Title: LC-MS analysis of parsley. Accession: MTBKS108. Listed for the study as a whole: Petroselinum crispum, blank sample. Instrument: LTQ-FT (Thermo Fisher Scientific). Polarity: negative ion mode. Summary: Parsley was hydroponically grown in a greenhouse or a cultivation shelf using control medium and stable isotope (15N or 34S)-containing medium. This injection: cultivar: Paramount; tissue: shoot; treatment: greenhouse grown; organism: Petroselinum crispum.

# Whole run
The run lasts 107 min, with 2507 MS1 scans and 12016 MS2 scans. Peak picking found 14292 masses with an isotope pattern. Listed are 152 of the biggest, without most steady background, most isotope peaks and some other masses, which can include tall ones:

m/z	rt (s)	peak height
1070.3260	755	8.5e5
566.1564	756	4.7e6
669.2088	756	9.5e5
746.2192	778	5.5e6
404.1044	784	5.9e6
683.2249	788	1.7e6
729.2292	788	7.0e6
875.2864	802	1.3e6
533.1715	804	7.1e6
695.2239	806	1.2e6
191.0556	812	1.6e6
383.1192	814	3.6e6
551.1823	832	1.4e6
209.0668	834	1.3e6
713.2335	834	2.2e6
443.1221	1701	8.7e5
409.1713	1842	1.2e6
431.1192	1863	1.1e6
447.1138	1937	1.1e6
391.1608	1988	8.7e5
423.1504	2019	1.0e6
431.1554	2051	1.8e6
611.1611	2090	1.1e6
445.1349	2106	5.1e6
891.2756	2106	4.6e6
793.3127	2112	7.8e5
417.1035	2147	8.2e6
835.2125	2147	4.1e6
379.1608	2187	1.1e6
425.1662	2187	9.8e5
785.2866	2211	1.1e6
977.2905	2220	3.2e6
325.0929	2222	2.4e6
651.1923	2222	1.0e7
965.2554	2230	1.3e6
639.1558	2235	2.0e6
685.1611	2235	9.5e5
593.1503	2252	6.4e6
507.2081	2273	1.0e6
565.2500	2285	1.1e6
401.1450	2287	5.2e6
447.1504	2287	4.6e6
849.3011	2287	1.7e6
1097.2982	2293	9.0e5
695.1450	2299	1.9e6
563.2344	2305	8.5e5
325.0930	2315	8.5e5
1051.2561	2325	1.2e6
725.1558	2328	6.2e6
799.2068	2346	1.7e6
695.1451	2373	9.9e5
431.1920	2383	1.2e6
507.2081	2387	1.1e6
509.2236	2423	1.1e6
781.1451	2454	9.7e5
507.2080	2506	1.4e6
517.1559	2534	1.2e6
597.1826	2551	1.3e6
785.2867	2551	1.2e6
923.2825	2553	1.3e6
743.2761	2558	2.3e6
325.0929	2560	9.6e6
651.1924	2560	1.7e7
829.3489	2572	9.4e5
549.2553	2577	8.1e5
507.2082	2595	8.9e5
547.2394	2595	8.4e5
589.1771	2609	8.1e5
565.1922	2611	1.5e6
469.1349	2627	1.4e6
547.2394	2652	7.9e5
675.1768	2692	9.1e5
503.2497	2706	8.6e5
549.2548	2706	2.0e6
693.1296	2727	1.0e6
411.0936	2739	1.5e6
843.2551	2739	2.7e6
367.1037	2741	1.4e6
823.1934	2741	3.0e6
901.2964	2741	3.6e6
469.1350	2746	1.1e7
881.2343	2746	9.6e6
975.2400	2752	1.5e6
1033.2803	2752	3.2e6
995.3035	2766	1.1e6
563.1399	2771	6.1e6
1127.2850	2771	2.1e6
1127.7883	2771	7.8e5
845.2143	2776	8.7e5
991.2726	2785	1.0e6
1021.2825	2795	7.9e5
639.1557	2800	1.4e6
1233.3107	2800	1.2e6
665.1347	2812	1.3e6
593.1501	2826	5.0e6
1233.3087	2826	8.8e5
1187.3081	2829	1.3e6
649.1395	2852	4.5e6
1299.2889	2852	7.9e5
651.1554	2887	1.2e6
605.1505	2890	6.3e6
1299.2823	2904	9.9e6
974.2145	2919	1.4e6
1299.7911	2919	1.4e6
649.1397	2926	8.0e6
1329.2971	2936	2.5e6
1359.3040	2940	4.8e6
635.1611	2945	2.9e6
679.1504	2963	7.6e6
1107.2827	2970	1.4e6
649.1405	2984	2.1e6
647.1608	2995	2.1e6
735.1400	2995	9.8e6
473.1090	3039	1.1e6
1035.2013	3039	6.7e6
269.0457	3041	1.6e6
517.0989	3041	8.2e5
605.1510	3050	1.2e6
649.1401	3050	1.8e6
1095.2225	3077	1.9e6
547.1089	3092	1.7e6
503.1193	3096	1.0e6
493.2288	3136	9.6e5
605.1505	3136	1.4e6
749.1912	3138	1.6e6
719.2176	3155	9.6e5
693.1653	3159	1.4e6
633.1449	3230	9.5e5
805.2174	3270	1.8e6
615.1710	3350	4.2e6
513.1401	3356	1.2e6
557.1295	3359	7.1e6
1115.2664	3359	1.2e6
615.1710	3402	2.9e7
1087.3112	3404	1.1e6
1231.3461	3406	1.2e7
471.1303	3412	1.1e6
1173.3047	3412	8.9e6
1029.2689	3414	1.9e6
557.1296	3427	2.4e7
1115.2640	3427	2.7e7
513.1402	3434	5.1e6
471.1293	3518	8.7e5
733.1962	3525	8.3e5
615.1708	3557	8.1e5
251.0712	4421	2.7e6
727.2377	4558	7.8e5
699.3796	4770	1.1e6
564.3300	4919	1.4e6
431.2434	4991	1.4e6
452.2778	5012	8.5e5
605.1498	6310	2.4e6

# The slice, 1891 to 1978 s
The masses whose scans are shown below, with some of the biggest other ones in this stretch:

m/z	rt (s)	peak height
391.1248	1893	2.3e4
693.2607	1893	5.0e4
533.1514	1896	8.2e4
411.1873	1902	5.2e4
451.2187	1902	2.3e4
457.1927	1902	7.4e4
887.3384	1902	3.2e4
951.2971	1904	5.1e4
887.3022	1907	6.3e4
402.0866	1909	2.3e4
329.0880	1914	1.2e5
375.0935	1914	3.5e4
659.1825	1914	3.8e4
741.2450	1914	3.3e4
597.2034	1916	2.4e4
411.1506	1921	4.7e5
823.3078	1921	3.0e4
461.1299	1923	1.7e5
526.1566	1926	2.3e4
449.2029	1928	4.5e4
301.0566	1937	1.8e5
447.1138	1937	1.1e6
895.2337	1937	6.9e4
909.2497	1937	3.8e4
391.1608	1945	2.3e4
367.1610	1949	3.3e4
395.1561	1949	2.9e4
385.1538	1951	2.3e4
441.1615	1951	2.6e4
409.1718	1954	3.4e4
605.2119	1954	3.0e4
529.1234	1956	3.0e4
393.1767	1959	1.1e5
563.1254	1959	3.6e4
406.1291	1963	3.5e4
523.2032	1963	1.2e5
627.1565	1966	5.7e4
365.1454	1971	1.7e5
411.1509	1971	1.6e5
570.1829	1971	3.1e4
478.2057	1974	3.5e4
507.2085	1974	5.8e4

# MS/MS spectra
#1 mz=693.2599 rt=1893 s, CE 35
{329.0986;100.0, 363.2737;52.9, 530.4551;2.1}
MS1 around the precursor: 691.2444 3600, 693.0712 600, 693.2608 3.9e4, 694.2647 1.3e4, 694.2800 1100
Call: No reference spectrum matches. Ranked ion formulas (unconfirmed): C30H45O18-, score 0.86. The first would be C30H46O18 as [M-H]-. Under C30H45O18-: peaks explained: 363.2737 C19H39O6-, 329.0986 C25H13O-.

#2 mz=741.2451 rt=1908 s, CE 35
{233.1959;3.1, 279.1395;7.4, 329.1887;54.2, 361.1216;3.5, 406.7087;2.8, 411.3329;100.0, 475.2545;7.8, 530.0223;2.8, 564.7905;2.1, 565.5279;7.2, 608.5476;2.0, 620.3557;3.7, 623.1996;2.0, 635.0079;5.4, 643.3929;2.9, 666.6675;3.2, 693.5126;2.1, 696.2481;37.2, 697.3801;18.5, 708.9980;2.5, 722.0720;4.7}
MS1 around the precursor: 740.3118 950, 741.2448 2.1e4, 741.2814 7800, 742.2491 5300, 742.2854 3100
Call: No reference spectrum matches. Ranked ion formulas (unconfirmed): C24H46N4O20P-, score 0.08.

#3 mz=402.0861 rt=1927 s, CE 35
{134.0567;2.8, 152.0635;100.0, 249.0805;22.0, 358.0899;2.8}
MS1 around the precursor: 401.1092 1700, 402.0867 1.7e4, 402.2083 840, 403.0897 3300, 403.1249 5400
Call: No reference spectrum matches. Ranked ion formulas (unconfirmed): C19H17ClN3O5-, score 0.31.

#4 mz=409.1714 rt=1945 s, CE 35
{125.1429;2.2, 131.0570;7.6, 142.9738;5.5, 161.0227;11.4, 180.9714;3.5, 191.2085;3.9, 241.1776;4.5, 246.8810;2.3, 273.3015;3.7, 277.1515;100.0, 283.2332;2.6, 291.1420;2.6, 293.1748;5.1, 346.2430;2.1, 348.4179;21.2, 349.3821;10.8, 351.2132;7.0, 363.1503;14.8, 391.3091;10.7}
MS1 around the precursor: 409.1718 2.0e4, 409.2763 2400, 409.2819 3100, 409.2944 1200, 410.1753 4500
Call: Tentative composition C17H29O11-. Another ion of the same compound would help confirm this.

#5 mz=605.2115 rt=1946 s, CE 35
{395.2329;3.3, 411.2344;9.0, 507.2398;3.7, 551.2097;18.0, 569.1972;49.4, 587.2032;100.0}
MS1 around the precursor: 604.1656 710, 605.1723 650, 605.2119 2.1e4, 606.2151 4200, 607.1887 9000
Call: Best formula C25H30F3N10O3P as [M-H]-; not identified further.

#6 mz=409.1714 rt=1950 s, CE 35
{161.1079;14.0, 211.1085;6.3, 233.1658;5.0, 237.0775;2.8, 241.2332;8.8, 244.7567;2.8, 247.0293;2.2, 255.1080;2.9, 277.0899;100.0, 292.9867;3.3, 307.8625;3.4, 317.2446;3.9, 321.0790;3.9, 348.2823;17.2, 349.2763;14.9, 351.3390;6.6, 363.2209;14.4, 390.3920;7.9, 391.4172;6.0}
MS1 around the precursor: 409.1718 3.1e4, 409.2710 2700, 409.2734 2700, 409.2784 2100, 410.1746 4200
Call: Tentative composition C17H29O11-. Another ion of the same compound would help confirm this. Some main peaks are unassigned, so the spectrum may be mixed.

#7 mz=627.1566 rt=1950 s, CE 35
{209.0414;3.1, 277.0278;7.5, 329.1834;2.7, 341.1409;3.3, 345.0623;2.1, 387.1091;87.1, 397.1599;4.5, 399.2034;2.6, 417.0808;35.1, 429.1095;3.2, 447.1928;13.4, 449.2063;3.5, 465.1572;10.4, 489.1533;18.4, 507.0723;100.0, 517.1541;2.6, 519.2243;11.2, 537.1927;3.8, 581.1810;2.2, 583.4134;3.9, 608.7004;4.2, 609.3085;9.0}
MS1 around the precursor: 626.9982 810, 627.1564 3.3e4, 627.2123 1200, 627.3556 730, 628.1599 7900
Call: Tentative composition C27H31O17-. A better scan would help confirm this. Some main peaks are unassigned, so the spectrum may be mixed.

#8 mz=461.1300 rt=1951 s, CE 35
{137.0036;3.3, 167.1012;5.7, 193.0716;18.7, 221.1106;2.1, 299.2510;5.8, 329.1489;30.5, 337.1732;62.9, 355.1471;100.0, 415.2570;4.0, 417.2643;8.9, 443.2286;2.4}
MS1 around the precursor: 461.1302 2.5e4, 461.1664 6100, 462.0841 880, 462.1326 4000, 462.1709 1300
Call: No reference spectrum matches. No formula scored well.

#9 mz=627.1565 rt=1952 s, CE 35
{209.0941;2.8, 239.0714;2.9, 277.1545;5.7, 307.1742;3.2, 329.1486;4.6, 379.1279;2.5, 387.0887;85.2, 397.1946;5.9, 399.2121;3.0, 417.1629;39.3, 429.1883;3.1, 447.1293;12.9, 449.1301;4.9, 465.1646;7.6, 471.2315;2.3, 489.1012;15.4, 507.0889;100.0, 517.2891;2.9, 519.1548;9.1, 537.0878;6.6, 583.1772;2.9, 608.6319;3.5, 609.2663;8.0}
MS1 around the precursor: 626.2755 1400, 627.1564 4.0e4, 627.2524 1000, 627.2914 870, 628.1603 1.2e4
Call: Tentative composition C27H31O17-. A better scan would help confirm this.

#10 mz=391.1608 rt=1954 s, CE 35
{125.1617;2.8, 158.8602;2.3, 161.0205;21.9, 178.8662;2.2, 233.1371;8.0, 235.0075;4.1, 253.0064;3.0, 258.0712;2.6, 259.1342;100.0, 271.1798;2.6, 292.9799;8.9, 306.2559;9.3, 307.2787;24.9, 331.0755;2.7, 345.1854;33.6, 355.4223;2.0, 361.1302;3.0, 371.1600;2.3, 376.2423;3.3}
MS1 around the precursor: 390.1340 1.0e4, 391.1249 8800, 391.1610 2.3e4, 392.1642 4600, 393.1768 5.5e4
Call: Tentative composition C17H27O10-. A better scan would help confirm this. Estimated probability 0.69.
Peak formulas, by exact mass:
  m/z 259.1342 C16H19O3-

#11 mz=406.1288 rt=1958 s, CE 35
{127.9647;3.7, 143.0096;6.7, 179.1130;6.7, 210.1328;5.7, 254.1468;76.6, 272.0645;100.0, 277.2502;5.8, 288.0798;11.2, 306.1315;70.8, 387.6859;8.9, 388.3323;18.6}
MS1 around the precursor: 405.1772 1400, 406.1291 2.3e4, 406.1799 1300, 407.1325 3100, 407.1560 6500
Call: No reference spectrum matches. Ranked ion formulas (unconfirmed): C15H24N3O8S-, score 0.38.

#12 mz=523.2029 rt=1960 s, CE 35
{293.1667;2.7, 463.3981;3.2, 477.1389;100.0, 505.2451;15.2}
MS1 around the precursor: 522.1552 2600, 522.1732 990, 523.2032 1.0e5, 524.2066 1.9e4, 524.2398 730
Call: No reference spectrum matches. Ranked ion formulas (unconfirmed): C35H27N2O3-, score 0.39.

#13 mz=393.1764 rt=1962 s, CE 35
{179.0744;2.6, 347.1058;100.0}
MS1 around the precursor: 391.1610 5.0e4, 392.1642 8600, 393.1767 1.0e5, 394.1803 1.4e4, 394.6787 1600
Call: Tentative composition C17H29O10-. A better scan would help confirm this. Some main peaks are unassigned, so the spectrum may be mixed.

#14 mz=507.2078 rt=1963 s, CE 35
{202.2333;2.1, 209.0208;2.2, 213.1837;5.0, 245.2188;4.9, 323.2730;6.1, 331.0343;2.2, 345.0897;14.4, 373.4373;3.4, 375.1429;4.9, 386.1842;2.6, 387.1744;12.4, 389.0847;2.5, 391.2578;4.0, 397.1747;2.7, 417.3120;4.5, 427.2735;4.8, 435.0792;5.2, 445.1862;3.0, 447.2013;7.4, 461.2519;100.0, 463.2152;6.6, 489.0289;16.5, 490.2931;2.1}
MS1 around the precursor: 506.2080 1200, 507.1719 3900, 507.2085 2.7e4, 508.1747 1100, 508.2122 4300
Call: Tentative composition C22H35O13-. A better scan would help confirm this. Some main peaks are unassigned, so the spectrum may be mixed.

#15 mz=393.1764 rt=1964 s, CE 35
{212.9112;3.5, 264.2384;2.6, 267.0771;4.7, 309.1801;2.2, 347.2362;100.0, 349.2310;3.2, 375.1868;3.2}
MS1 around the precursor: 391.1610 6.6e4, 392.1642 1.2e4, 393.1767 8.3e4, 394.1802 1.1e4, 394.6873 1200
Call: Tentative composition C17H29O10-. A better scan would help confirm this. Some main peaks are unassigned, so the spectrum may be mixed.

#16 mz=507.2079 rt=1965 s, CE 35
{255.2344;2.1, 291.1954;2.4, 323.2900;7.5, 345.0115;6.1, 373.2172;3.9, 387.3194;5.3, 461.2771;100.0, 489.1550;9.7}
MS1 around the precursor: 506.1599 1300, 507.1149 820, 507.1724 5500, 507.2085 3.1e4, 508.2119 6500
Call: Tentative composition C22H35O13-. A better scan would help confirm this. Some main peaks are unassigned, so the spectrum may be mixed.

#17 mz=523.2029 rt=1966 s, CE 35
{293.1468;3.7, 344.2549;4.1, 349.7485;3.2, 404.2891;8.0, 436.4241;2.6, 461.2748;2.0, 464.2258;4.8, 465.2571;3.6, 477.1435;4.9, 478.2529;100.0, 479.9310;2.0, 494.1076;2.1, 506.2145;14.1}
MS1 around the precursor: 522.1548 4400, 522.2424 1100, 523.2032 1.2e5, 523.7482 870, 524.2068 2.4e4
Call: Tentative composition C22H35O14-. A better scan would help confirm this. Some main peaks are unassigned, so the spectrum may be mixed.

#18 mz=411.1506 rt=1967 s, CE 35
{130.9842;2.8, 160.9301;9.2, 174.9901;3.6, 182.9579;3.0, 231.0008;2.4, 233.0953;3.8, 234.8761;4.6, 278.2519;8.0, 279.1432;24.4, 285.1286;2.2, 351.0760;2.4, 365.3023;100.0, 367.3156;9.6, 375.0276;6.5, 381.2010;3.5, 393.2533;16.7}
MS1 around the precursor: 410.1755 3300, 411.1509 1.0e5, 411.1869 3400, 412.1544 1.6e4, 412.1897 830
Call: Tentative composition C16H27O12-. Some main peaks are unassigned, so the spectrum may be mixed.

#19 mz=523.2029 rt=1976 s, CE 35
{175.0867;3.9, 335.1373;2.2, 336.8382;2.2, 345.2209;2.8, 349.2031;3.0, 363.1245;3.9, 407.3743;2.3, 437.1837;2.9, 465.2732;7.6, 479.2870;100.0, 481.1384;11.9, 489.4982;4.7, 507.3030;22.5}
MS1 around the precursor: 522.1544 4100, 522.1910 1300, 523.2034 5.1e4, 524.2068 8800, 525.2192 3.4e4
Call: Tentative composition C22H35O14-. A better scan would help confirm this. Some main peaks are unassigned, so the spectrum may be mixed.

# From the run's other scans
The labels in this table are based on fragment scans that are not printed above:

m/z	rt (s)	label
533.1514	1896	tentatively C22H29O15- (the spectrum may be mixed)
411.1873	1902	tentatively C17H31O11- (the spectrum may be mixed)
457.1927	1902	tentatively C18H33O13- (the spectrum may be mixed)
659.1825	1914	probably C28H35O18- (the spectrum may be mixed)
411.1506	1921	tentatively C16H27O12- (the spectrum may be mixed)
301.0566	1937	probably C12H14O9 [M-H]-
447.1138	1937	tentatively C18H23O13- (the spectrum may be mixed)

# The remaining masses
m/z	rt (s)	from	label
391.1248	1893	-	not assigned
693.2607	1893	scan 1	not assigned
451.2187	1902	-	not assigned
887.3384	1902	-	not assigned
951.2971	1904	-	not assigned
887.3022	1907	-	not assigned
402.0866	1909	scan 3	not assigned
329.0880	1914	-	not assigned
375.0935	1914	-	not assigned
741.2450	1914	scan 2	not assigned
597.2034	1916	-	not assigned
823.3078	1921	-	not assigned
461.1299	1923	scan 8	not assigned
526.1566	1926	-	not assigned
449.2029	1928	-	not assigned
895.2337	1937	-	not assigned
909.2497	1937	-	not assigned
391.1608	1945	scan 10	tentatively C17H27O10-
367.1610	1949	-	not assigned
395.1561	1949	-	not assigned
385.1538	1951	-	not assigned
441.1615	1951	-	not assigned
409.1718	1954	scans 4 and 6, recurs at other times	tentatively C17H29O11- (perhaps background, or a peak's tail)
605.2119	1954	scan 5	probably C25H30F3N10O3P [M-H]-
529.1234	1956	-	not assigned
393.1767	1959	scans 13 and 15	tentatively C17H29O10- (the spectrum may be mixed)
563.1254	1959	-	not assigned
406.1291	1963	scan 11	not assigned
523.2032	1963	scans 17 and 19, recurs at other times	tentatively C22H35O14- (the spectrum may be mixed) (perhaps background, or a peak's tail)
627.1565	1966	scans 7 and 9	tentatively C27H31O17- (the spectrum may be mixed)
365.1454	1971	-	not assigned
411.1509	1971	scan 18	tentatively C16H27O12- (the spectrum may be mixed)
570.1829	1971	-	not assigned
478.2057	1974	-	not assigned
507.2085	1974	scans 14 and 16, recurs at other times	tentatively C22H35O13- (the spectrum may be mixed) (perhaps background, or a peak's tail)